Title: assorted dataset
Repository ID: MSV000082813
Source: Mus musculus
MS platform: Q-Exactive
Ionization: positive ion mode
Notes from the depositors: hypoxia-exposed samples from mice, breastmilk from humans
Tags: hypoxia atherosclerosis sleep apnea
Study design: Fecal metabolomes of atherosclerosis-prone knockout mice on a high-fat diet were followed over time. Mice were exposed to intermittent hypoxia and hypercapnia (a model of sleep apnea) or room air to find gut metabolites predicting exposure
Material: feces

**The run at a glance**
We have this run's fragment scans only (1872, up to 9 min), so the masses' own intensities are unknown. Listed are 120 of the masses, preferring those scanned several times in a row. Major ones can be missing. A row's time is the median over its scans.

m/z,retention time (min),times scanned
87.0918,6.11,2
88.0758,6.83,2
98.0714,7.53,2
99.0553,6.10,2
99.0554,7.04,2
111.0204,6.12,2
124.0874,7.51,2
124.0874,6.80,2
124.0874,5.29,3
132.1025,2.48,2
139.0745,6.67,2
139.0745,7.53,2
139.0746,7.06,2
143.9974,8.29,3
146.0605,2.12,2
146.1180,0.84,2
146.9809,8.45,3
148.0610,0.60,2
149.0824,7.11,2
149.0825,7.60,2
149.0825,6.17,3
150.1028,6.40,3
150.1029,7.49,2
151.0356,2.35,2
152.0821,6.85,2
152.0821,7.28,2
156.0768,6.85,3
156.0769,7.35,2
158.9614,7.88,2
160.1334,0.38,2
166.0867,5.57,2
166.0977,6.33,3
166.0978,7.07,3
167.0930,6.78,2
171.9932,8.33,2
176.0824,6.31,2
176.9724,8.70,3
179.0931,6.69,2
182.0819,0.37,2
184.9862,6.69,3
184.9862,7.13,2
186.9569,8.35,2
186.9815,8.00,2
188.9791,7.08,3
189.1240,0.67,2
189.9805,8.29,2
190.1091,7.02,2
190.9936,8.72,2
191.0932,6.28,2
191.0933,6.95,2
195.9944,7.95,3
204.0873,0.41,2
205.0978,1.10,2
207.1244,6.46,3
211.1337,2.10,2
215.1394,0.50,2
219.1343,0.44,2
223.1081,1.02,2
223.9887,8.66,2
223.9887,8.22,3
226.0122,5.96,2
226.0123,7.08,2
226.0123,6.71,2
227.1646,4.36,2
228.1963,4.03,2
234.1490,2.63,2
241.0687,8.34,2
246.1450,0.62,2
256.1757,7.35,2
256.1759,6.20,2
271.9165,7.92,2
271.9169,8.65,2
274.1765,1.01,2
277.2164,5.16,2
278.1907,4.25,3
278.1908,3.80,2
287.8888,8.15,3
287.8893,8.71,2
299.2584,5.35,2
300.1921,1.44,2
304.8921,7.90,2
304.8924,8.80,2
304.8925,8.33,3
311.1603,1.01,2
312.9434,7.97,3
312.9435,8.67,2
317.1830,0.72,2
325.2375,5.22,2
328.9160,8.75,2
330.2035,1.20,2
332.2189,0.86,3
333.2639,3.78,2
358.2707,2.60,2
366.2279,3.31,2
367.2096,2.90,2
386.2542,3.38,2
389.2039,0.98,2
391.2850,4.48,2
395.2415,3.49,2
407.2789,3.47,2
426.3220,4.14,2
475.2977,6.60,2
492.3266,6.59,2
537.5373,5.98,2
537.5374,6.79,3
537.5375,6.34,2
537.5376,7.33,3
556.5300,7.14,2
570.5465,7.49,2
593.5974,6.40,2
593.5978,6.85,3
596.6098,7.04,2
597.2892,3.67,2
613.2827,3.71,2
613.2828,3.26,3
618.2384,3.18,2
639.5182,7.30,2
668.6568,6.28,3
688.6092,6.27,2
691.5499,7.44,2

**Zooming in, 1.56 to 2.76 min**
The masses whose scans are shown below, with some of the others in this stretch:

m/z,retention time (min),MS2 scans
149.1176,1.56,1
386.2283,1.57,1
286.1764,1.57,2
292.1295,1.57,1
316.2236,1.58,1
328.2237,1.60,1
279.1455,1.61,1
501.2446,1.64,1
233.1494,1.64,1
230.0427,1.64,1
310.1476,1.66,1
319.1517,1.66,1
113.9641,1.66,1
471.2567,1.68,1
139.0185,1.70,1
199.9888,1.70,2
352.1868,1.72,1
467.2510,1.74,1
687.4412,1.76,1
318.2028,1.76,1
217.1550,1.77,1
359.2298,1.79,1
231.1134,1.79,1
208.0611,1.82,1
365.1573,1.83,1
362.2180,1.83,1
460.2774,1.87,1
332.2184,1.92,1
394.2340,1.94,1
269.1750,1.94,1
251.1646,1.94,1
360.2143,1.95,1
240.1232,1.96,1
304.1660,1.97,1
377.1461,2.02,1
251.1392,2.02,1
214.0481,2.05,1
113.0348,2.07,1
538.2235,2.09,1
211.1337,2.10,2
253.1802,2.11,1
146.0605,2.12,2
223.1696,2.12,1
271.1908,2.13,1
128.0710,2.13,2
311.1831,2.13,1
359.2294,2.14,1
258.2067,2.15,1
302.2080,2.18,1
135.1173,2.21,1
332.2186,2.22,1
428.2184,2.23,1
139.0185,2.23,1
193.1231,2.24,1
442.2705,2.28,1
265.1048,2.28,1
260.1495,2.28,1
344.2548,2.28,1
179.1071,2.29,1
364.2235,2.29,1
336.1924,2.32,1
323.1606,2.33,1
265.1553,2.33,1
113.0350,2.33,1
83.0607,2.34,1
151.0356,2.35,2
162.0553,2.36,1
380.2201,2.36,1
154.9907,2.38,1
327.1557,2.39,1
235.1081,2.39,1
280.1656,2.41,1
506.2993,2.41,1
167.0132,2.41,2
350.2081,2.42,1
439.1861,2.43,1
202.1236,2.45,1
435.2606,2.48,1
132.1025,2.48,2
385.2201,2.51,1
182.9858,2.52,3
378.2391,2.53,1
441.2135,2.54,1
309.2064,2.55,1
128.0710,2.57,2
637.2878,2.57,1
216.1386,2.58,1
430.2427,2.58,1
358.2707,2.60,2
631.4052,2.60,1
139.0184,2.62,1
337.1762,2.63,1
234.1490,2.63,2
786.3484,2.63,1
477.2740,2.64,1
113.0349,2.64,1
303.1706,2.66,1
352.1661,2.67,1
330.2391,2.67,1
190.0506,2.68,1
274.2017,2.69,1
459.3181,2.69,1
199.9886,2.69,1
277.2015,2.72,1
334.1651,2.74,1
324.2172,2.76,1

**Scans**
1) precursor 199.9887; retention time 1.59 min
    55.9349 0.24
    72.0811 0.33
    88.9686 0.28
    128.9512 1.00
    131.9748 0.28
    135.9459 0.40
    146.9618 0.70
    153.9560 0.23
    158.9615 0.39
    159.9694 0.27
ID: Reads as inorganic or metal-containing ion. (p = 0.80)

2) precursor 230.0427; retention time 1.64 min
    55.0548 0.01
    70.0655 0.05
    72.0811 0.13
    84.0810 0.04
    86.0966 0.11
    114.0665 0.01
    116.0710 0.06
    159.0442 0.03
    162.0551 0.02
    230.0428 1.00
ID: The ion is C10H9NNaO4+. This ion alone may not settle the call.

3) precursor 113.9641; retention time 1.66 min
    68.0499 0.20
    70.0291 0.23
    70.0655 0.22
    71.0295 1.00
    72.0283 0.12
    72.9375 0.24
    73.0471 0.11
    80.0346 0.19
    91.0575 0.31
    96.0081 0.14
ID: Unassigned.

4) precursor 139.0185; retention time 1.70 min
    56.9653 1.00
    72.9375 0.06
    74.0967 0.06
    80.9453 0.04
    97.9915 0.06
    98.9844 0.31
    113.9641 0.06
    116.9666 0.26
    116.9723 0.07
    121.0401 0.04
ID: Reads as calcium adduct ion (CaC4H7N2O+). (p = 0.55)

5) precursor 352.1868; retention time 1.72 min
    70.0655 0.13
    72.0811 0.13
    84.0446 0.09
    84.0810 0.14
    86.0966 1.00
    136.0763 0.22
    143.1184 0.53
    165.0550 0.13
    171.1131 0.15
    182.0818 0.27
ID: Likely formula C17H25N3O5 ([M+H]+, ion C17H26N3O5+). (p = 1.00).
Structure candidates for C17H25N3O5 [M+H]+, most likely first: Gly-Leu-Tyr, CC(C)CC(NC(=O)CN)C(=O)NC(Cc1ccc(O)cc1)C(=O)O, p=7%; Gly-Ile-Tyr, CCC(C)C(NC(=O)CN)C(=O)NC(Cc1ccc(O)cc1)C(=O)O, p=6%; Ile-Gly-Tyr, CCC(C)C(N)C(=O)NCC(=O)NC(Cc1ccc(O)cc1)C(=O)O, p=6%; Leu-Gly-Tyr, CC(C)CC(N)C(=O)NCC(=O)NC(Cc1ccc(O)cc1)C(=O)O, p=5%; not listed, p=76%

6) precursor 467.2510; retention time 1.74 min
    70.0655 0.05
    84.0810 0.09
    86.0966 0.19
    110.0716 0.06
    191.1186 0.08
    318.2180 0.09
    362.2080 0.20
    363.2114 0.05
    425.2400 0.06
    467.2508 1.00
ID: Ion formula probably C22H35N4O7+. (p = 0.74)

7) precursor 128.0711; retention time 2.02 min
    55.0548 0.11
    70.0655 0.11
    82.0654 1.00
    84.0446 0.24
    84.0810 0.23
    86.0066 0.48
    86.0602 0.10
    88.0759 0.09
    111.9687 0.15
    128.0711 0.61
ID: Fragment formulas: 86.0602 C4H8NO+, 84.0810 C5H10N+, 84.0446 C4H6NO+, 82.0654 C5H8N+, 70.0655 C4H8N+, 55.0548 C4H7+. The ion is C6H10NO2+. (p = 1.00). Likely class: Carboxylic acids and derivatives.
Structure candidates for C6H11NO3 [M+H-H2O]+, most likely first: Allysine, NC(CCCC=O)C(=O)O, p=7%; 5-oxo-norleucine, CC(=O)CCC(N)C(=O)O, p=4%; 4-amino-5-oxohexanoic acid, CC(=O)C(N)CCC(=O)O, p=4%; not listed, p=85%

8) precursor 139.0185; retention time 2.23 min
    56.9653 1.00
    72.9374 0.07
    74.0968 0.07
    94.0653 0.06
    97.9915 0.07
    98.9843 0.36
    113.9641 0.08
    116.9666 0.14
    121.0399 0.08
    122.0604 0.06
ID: Reads as inorganic or metal-containing ion. This scan alone may not settle the call. (p = 0.77)

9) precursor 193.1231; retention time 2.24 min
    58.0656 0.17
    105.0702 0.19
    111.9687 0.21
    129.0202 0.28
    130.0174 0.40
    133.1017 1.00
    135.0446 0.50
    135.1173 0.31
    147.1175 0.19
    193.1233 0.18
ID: The ion is C12H17O2+. This scan alone may not settle the call. (p = 0.93).
Structure candidates for C12H16O2 [M+H]+, most likely first: Dimethylbenzylcarbinyl acetate, CC(=O)OC(C)(C)Cc1ccccc1, p=9%; CC(=O)OC1CC2CC1C1CC=CC21, p=6%; not listed, p=85%

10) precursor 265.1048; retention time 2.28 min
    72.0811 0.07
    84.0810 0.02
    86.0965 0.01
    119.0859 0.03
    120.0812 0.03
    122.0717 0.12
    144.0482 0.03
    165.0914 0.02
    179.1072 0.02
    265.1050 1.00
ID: Ranked ion formulas (unconfirmed): C10H13N6O3+ 0.09. By mass alone: 122.0717 C6H8N3+, 120.0812 C8H10N+, 119.0859 C9H11+, 84.0810 C5H10N+, 72.0811 C4H10N+. Commonly read as 120.0812 (phenylalanine immonium), 84.0810 (lysine or pipecolate immonium), though other structures fit.

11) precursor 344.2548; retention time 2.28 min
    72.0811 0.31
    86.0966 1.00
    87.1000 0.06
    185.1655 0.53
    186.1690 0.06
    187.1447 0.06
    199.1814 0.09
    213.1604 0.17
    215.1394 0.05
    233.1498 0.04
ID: Assigned ions: 213.1604 C11H21N2O2+, 185.1655 C10H21N2O+, 86.0966 C5H12N+, 72.0811 C4H10N+. Likely formula C17H33N3O4 ([M+H]+, ion C17H34N3O4+). (p = 0.99). Likely class: Polypeptides.
Structure candidates for C17H33N3O4 [M+H]+, most likely first: Val-Ile-Ile, CCC(C)C(NC(=O)C(NC(=O)C(N)C(C)C)C(C)CC)C(=O)O, p=6%; Val-Ile-Leu, CCC(C)C(NC(=O)C(N)C(C)C)C(=O)NC(CC(C)C)C(=O)O, p=4%; Val-Leu-Ile, CCC(C)C(NC(=O)C(CC(C)C)NC(=O)C(N)C(C)C)C(=O)O, p=3%; not listed, p=87%

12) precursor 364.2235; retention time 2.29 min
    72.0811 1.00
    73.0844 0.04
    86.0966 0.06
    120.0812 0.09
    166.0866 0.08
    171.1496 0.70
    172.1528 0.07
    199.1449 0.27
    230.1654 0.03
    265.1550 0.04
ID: Likely Val-Val-Phe, CC(C)C(N)C(=O)NC(C(=O)NC(Cc1ccccc1)C(=O)O)C(C)C or a close isomer (C19H29N3O4, [M+H]+). (p = 0.75) Likely class: Polypeptides.

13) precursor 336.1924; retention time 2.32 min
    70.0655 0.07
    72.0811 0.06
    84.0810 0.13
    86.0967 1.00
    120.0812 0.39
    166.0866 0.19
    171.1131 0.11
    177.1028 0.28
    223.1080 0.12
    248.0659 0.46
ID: Peaks explained: 223.1080 C11H15N2O3+, 177.1028 C10H13N2O+, 166.0866 C9H12NO2+, 120.0812 C8H10N+, 86.0967 C5H12N+, 84.0810 C5H10N+. Tentatively Ile-Gly-Phe, CCC(C)C(N)C(=O)NCC(=O)NC(Cc1ccccc1)C(=O)O or a related isomer (C17H25N3O4, [M+H]+). (p = 0.58) Likely class: Polypeptides.

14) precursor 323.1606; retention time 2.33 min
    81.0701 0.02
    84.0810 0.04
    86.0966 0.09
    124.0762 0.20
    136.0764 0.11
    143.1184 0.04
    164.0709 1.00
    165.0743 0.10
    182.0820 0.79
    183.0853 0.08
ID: Ion formula probably C16H23N2O5+. (p = 0.51)

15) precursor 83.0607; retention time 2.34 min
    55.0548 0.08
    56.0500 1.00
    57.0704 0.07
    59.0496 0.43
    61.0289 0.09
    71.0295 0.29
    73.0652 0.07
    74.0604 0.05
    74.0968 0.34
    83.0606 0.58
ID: Ion formula probably C4H7N2+.

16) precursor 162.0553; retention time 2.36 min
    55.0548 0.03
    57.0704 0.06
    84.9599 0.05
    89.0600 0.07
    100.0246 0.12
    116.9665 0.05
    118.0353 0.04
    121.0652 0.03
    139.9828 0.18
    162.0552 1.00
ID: Likely formula C9H7NO2 ([M+H]+, ion C9H8NO2+).

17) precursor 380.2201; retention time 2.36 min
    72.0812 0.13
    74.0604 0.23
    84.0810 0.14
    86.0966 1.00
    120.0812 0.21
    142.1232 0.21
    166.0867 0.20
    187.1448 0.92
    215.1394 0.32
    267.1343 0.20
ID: Tentatively Thr-Ile-Phe, CCC(C)C(NC(=O)C(N)C(C)O)C(=O)NC(Cc1ccccc1)C(=O)O or a related isomer (C19H29N3O5, [M+H]+). (p = 0.52). Likely class: Polypeptides.
Structure candidates for C19H29N3O5 [M+H]+, most likely first: Thr-Ile-Phe, CCC(C)C(NC(=O)C(N)C(C)O)C(=O)NC(Cc1ccccc1)C(=O)O, p=44%; Thr-Leu-Phe, CC(C)CC(NC(=O)C(N)C(C)O)C(=O)NC(Cc1ccccc1)C(=O)O, p=7%; not listed, p=49%

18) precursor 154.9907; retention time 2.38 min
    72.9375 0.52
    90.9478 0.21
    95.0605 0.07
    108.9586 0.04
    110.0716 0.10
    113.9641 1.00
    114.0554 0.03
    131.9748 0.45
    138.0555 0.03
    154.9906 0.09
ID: Reads as inorganic or metal-containing ion. (p = 0.80)

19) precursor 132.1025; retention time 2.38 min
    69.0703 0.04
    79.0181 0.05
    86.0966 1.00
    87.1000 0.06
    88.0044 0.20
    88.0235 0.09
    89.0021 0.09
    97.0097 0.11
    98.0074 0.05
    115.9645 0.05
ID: Likely formula C6H13NO2 ([M+H]+, ion C6H14NO2+). (p = 0.98). Likely class: Carboxylic acids and derivatives.
Structure candidates for C6H13NO2 [M+H]+, most likely first: Leucine, CC(C)CC(N)C(=O)O, p=13%; Isoleucine, CCC(C)C(N)C(=O)O, p=6%; Norleucine, CCCCC(N)C(=O)O, p=4%; not listed, p=77%

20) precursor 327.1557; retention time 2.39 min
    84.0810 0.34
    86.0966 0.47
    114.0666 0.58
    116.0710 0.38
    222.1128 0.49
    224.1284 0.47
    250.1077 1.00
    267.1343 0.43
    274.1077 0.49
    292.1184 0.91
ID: Ion formula probably C15H23N2O6+. (p = 0.52)

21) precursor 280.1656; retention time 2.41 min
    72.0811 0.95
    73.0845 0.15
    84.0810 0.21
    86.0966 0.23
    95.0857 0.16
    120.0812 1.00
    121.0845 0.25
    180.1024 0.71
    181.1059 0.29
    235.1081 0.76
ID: Ranked ion formulas (unconfirmed): C14H22N3O3+ 0.55. If right, neutral C14H21N3O3, [M+H]+. Neutral losses: C2H7N to 235.1081. By mass alone: 120.0812 C8H10N+, 95.0857 C7H11+, 86.0966 C5H12N+, 84.0810 C5H10N+, 72.0811 C4H10N+. Commonly read as 120.0812 (phenylalanine immonium), 86.0966 (leucine or isoleucine immonium), 84.0810 (lysine or pipecolate immonium), though other structures fit.

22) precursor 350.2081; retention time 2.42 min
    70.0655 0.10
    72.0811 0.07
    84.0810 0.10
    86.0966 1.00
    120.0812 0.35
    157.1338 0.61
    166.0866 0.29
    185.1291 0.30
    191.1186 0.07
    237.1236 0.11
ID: Assigned product ions: 237.1236 C12H17N2O3+, 185.1291 C9H17N2O2+, 166.0866 C9H12NO2+, 157.1338 C8H17N2O+, 120.0812 C8H10N+, 86.0966 C5H12N+. Likely Ile-Ala-Phe, CCC(C)C(N)C(=O)NC(C)C(=O)NC(Cc1ccccc1)C(=O)O or a close isomer (C18H27N3O4, [M+H]+). (p = 0.70) Likely class: Polypeptides.

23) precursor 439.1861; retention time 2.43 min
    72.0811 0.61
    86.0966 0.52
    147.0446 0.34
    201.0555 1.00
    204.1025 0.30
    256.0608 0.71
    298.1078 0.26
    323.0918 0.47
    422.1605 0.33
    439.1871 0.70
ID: Likely formula C24H26N2O6 ([M+H]+, ion C24H27N2O6+). (p = 0.83)

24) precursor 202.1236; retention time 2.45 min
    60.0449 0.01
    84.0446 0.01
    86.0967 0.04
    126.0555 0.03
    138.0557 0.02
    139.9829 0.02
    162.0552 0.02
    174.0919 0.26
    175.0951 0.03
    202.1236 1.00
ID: Likely formula C13H15NO ([M+H]+, ion C13H16NO+). (p = 0.79)

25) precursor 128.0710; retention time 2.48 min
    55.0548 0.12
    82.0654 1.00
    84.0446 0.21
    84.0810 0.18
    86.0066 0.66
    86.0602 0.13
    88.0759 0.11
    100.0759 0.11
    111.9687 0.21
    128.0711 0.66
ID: Peaks explained: 84.0810 C5H10N+, 84.0446 C4H6NO+, 82.0654 C5H8N+. The ion is C6H10NO2+. (p = 1.00).
Structure candidates for C6H11NO3 [M+H-H2O]+, most likely first: Allysine, NC(CCCC=O)C(=O)O, p=7%; 5-oxo-norleucine, CC(=O)CCC(N)C(=O)O, p=4%; 4-amino-5-oxohexanoic acid, CC(=O)C(N)CCC(=O)O, p=4%; not listed, p=85%

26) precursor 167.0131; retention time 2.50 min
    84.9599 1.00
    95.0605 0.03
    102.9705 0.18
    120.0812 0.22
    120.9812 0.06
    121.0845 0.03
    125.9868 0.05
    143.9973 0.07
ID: Reads as calcium adduct ion (CaC5H7N2O2+). (p = 0.86)

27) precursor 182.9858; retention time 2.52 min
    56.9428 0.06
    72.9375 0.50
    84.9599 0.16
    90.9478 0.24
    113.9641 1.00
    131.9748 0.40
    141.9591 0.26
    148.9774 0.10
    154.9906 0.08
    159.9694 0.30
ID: Reads as inorganic or metal-containing ion. (p = 0.80)

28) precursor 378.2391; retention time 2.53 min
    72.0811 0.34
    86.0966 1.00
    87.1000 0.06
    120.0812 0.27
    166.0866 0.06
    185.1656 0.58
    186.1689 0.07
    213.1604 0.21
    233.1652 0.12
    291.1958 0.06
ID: Likely formula C20H31N3O4 ([M+H]+, ion C20H32N3O4+). (p = 0.97). Likely class: Polypeptides.
Structure candidates for C20H31N3O4 [M+H]+, most likely first: Val-Leu-Phe, CC(C)CC(NC(=O)C(N)C(C)C)C(=O)NC(Cc1ccccc1)C(=O)O, p=19%; Val-Ile-Phe, CCC(C)C(NC(=O)C(N)C(C)C)C(=O)NC(Cc1ccccc1)C(=O)O, p=8%; not listed, p=73%

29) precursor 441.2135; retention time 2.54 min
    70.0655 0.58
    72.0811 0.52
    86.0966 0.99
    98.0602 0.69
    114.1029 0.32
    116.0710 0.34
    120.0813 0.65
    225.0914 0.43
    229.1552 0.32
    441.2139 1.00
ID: Ranked ion formulas (unconfirmed): C23H29N4O5+ 0.81. If right, neutral C23H28N4O5, [M+H]+. By mass alone: 120.0813 C8H10N+, 98.0602 C5H8NO+, 86.0966 C5H12N+, 72.0811 C4H10N+, 70.0655 C4H8N+. Commonly read as 120.0813 (phenylalanine immonium), 86.0966 (leucine or isoleucine immonium), 70.0655 (proline immonium), though other structures fit.

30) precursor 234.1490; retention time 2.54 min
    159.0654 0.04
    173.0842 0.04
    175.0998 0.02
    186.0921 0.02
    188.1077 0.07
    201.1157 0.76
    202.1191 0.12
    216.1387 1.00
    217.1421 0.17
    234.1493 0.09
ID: The ion is C14H20NO2+. (p = 1.00) Likely class: Indoles and derivatives.

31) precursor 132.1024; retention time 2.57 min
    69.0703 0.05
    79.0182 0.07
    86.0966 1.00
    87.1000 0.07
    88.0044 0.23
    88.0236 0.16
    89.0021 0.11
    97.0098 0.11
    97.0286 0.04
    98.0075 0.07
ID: Likely formula C6H13NO2 ([M+H]+, ion C6H14NO2+). (p = 0.97). Likely class: Carboxylic acids and derivatives.
Structure candidates for C6H13NO2 [M+H]+, most likely first: Leucine, CC(C)CC(N)C(=O)O, p=13%; Isoleucine, CCC(C)C(N)C(=O)O, p=6%; Norleucine, CCCCC(N)C(=O)O, p=4%; not listed, p=77%

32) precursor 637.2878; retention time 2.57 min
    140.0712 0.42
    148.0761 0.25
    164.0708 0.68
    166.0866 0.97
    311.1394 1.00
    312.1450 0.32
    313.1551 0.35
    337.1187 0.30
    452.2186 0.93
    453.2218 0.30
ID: Ion formula probably C33H41N4O9+. (p = 0.74)

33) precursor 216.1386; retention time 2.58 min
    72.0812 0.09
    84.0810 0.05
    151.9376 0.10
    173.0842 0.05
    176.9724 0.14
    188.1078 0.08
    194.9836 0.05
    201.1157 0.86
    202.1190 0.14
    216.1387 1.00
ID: Peaks explained: 188.1078 C12H14NO+, 84.0810 C5H10N+, 72.0812 C4H10N+. Likely formula C14H17NO ([M+H]+, ion C14H18NO+). (p = 0.85).
Structure candidates for C14H17NO [M+H]+, most likely first: 6-methoxy-4a-methyl-1,2,3,4-tetrahydrocarbazole, COc1ccc2c(c1)C1(C)CCCCC1=N2, p=6%; 7-methoxy-9-methyl-1,2,3,4-tetrahydrocarbazole, COc1ccc2c3c(n(C)c2c1)CCCC3, p=5%; 8-methoxy-5-methyl-2,3,4,9-tetrahydro-1H-carbazole, COc1ccc(C)c2c3c([nH]c12)CCCC3, p=5%; COc1cc2c3c(c1)c(C)c(C)n3CCC2, p=4%; 8-methoxy-9-methyl-1,2,3,4-tetrahydrocarbazole, COc1cccc2c3c(n(C)c12)CCCC3, p=4%; not listed, p=76%

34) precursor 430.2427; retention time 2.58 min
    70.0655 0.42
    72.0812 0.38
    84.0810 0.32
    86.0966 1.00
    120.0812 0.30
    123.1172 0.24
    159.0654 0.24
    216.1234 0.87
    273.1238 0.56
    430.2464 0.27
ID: Tentatively COC(=O)CCC(=O)OCCN1C(C)(C)CC(OC(=O)CCC(=O)OC)CC1(C)C (C21H35NO8, [M+H]+). This scan alone may not settle the call. (p = 0.65).
Structure candidates for C21H35NO8 [M+H]+, most likely first: COC(=O)CCC(=O)OCCN1C(C)(C)CC(OC(=O)CCC(=O)OC)CC1(C)C, p=65%; not listed, p=35%

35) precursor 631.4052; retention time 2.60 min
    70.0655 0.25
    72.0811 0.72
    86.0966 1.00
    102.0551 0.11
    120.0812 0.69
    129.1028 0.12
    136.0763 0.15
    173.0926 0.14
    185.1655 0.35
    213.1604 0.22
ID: Tentatively CC(C)CC(N)C(=O)NC(C(=O)NC(C(=O)NC(C(=O)NC(CO)C(=O)NC(CC(C)C)C(=O)O)C(C)C)C(C)O)C(C)C or a related isomer (C29H54N6O9, [M+H]+). (p = 0.50)

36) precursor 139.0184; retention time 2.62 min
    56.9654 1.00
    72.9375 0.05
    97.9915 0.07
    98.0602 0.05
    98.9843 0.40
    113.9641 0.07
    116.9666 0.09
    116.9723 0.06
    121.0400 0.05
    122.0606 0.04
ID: Reads as inorganic or metal-containing ion. This scan alone may not settle the call. (p = 0.78)

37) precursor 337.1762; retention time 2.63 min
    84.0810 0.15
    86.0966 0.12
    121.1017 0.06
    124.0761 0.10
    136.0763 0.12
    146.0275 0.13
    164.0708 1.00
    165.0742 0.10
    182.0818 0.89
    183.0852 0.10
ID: Ranked ion formulas (unconfirmed): C17H25N2O5+ 0.39. By mass alone: 136.0763 C8H10NO+, 124.0761 C7H10NO+, 121.1017 C9H13+, 86.0966 C5H12N+, 84.0810 C5H10N+.

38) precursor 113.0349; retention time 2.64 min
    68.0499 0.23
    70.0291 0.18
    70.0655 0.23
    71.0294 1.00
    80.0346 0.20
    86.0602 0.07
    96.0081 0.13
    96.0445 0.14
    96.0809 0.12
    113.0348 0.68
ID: Assigned ions: 96.0081 C4H2NO2+, 70.0291 C3H4NO+. The ion is C4H5N2O2+. Some main peaks are unassigned, so the spectrum may be mixed.

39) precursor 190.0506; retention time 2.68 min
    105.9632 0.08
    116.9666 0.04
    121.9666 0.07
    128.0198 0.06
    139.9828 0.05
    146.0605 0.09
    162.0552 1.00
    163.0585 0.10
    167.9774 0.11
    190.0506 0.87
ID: [M+H]+ of C10H7NO3, probably Kynurenic acid, O=C(O)c1cc(=O)c2ccccc2[nH]1. (p = 0.76). Likely class: Quinolines and derivatives. This scan alone may not settle the call.
Structure candidates for C10H7NO3 [M+H]+, most likely first: Kynurenic acid, O=C(O)c1cc(=O)c2ccccc2[nH]1, p=76%; not listed, p=24%

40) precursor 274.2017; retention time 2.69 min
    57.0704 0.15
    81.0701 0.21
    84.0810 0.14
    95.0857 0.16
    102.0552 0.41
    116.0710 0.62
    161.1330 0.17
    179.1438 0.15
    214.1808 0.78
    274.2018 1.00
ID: Peaks explained: 214.1808 C12H24NO2+, 116.0710 C5H10NO2+. Tentatively CCCCCC(CC)NC(C(=O)O)C(C)OC(C)=O (C14H27NO4, [M+H]+). (p = 0.54).
Structure candidates for C14H27NO4 [M+H]+, most likely first: CCCCCC(CC)NC(C(=O)O)C(C)OC(C)=O, p=54%; 3-[2-carboxyethyl(2-ethylhexyl)amino]propanoic acid, CCCCC(CC)CN(CCC(=O)O)CCC(=O)O, p=14%; 3-[2-carboxyethyl(octyl)amino]propanoic acid, CCCCCCCCN(CCC(=O)O)CCC(=O)O, p=8%; CCCCCC(CC)NC(CCCC(=O)O)C(=O)O, p=7%; not listed, p=17%

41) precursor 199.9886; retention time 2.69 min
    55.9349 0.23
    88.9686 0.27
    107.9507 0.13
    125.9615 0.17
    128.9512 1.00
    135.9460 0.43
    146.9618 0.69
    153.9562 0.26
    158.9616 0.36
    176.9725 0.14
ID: Reads as inorganic or metal-containing ion. (p = 0.80)

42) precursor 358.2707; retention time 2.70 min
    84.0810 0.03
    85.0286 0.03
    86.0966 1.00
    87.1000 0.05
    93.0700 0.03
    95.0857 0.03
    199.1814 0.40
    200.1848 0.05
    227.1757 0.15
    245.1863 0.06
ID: Assigned product ions: 245.1863 C12H25N2O3+, 227.1757 C12H23N2O2+, 199.1814 C11H23N2O+, 86.0966 C5H12N+. Likely formula C18H35N3O4 ([M+H]+, ion C18H36N3O4+). (p = 0.95).
Structure candidates for C18H35N3O4 [M+H]+, most likely first: Leu-leu-leu, CC(C)CC(N)C(=O)NC(CC(C)C)C(=O)NC(CC(C)C)C(=O)O, p=15%; Ile-Ile-Ile, CCC(C)C(N)C(=O)NC(C(=O)NC(C(=O)O)C(C)CC)C(C)CC, p=4%; not listed, p=81%

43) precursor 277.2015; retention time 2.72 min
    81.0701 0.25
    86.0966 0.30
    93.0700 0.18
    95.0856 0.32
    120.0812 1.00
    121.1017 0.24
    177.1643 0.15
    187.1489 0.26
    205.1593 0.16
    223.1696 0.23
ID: Neutral losses: 3 H2O to 223.1696. By mass alone: 120.0812 C8H10N+, 86.0966 C5H12N+. Commonly read as 120.0812 (phenylalanine immonium), 86.0966 (leucine or isoleucine immonium), though other structures fit.

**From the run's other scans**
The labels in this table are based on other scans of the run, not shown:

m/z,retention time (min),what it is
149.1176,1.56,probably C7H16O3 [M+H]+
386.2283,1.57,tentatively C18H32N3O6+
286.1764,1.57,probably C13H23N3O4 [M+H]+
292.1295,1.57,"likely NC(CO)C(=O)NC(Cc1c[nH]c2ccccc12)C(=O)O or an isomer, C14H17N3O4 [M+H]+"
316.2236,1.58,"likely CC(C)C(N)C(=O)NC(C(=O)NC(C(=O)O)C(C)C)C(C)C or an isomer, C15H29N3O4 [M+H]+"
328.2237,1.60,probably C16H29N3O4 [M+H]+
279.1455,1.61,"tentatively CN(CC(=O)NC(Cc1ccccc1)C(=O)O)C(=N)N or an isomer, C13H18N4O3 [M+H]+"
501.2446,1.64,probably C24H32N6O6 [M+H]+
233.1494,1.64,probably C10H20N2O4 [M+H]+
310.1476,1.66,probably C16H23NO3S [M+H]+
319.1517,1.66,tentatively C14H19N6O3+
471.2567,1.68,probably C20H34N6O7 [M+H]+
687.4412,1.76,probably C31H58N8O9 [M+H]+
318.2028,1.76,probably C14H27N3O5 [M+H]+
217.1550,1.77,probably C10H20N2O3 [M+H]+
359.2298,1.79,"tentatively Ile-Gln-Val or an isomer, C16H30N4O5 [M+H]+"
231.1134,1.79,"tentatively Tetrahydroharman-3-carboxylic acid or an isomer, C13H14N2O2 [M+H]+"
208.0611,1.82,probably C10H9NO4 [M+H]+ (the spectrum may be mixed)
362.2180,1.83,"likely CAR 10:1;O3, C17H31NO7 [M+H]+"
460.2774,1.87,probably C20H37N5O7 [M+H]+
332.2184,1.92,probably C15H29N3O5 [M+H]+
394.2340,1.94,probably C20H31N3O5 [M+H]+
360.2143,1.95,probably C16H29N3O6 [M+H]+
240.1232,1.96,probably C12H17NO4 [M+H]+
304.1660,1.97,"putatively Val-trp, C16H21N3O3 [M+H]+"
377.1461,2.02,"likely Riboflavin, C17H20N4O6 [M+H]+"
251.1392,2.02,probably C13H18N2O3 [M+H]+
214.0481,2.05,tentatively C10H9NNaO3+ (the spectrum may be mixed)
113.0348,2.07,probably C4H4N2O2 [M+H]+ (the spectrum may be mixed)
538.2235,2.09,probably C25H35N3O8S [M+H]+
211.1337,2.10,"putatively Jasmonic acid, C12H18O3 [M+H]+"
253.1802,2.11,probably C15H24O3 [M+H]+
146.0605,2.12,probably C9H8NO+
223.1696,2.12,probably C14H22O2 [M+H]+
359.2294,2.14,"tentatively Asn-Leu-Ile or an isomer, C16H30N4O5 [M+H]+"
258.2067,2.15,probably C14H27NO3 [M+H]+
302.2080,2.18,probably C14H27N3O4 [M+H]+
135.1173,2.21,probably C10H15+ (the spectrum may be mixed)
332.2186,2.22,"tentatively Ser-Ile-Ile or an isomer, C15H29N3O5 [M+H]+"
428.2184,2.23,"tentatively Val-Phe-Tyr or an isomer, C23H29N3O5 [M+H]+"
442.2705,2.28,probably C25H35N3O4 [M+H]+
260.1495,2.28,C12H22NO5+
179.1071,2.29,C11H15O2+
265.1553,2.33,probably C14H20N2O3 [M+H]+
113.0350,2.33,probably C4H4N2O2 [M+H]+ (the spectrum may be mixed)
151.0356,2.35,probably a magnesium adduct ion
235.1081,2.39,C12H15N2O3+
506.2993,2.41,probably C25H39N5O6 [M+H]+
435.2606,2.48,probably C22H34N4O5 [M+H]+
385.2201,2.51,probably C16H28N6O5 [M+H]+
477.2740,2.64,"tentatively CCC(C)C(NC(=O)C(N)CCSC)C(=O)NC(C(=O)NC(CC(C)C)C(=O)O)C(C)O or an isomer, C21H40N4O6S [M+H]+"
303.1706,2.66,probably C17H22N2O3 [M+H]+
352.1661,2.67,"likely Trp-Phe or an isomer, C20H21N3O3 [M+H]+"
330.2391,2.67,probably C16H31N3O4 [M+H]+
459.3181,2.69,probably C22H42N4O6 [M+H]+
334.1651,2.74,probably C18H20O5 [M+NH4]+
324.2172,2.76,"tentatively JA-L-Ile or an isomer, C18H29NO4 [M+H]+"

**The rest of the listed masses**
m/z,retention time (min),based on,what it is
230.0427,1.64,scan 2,probably C10H9NNaO4+
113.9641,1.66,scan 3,unknown
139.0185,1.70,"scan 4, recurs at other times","probably a calcium adduct ion (perhaps background, or a peak's tail)"
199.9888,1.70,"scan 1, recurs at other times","probably an inorganic or metal-containing ion (perhaps background, or a peak's tail)"
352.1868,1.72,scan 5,probably C17H25N3O5 [M+H]+
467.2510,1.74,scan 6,tentatively C22H35N4O7+
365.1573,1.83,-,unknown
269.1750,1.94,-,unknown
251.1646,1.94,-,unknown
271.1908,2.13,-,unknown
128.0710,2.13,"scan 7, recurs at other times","C6H10NO2+ (perhaps background, or a peak's tail)"
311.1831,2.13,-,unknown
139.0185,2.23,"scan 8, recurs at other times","probably an inorganic or metal-containing ion (perhaps background, or a peak's tail)"
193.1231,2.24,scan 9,probably C12H17O2+
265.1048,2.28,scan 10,unknown
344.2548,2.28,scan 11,probably C17H33N3O4 [M+H]+
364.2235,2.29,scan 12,"likely Val-Val-Phe or an isomer, C19H29N3O4 [M+H]+"
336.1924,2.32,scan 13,"tentatively Ile-Gly-Phe or an isomer, C17H25N3O4 [M+H]+"
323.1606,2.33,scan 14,tentatively C16H23N2O5+
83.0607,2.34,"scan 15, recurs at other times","tentatively C4H7N2+ (perhaps background, or a peak's tail)"
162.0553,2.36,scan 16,probably C9H7NO2 [M+H]+
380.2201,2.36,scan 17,"tentatively Thr-Ile-Phe or an isomer, C19H29N3O5 [M+H]+"
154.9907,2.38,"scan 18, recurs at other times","probably an inorganic or metal-containing ion (perhaps background, or a peak's tail)"
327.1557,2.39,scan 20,tentatively C15H23N2O6+
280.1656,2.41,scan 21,unknown
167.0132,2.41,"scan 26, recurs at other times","probably a calcium adduct ion (perhaps background, or a peak's tail)"
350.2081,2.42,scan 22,"likely Ile-Ala-Phe or an isomer, C18H27N3O4 [M+H]+"
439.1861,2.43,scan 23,probably C24H26N2O6 [M+H]+
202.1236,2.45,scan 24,probably C13H15NO [M+H]+
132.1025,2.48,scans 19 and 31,probably C6H13NO2 [M+H]+
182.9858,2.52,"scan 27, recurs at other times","probably an inorganic or metal-containing ion (perhaps background, or a peak's tail)"
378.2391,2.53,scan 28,probably C20H31N3O4 [M+H]+
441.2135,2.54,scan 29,unknown
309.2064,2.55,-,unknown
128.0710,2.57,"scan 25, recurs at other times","C6H10NO2+ (perhaps background, or a peak's tail)"
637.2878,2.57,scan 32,tentatively C33H41N4O9+
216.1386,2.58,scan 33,probably C14H17NO [M+H]+
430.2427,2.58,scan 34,"tentatively COC(=O)CCC(=O)OCCN1C(C)(C)CC(OC(=O)CCC(=O)OC)CC1(C)C, C21H35NO8 [M+H]+, usually a lab contaminant"
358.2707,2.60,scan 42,probably C18H35N3O4 [M+H]+
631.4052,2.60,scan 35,"tentatively CC(C)CC(N)C(=O)NC(C(=O)NC(C(=O)NC(C(=O)NC(CO)C(=O)NC(CC(C)C)C(=O)O)C(C)C)C(C)O)C(C)C or an isomer, C29H54N6O9 [M+H]+"
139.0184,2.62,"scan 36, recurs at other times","probably an inorganic or metal-containing ion (perhaps background, or a peak's tail)"
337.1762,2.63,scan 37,unknown
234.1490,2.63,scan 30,C14H20NO2+
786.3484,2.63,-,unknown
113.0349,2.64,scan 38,probably C4H5N2O2+ (the spectrum may be mixed)
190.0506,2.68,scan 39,"likely Kynurenic acid, C10H7NO3 [M+H]+"
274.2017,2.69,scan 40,"tentatively CCCCCC(CC)NC(C(=O)O)C(C)OC(C)=O, C14H27NO4 [M+H]+"
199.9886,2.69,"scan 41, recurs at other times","probably an inorganic or metal-containing ion (perhaps background, or a peak's tail)"
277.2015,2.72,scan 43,unknown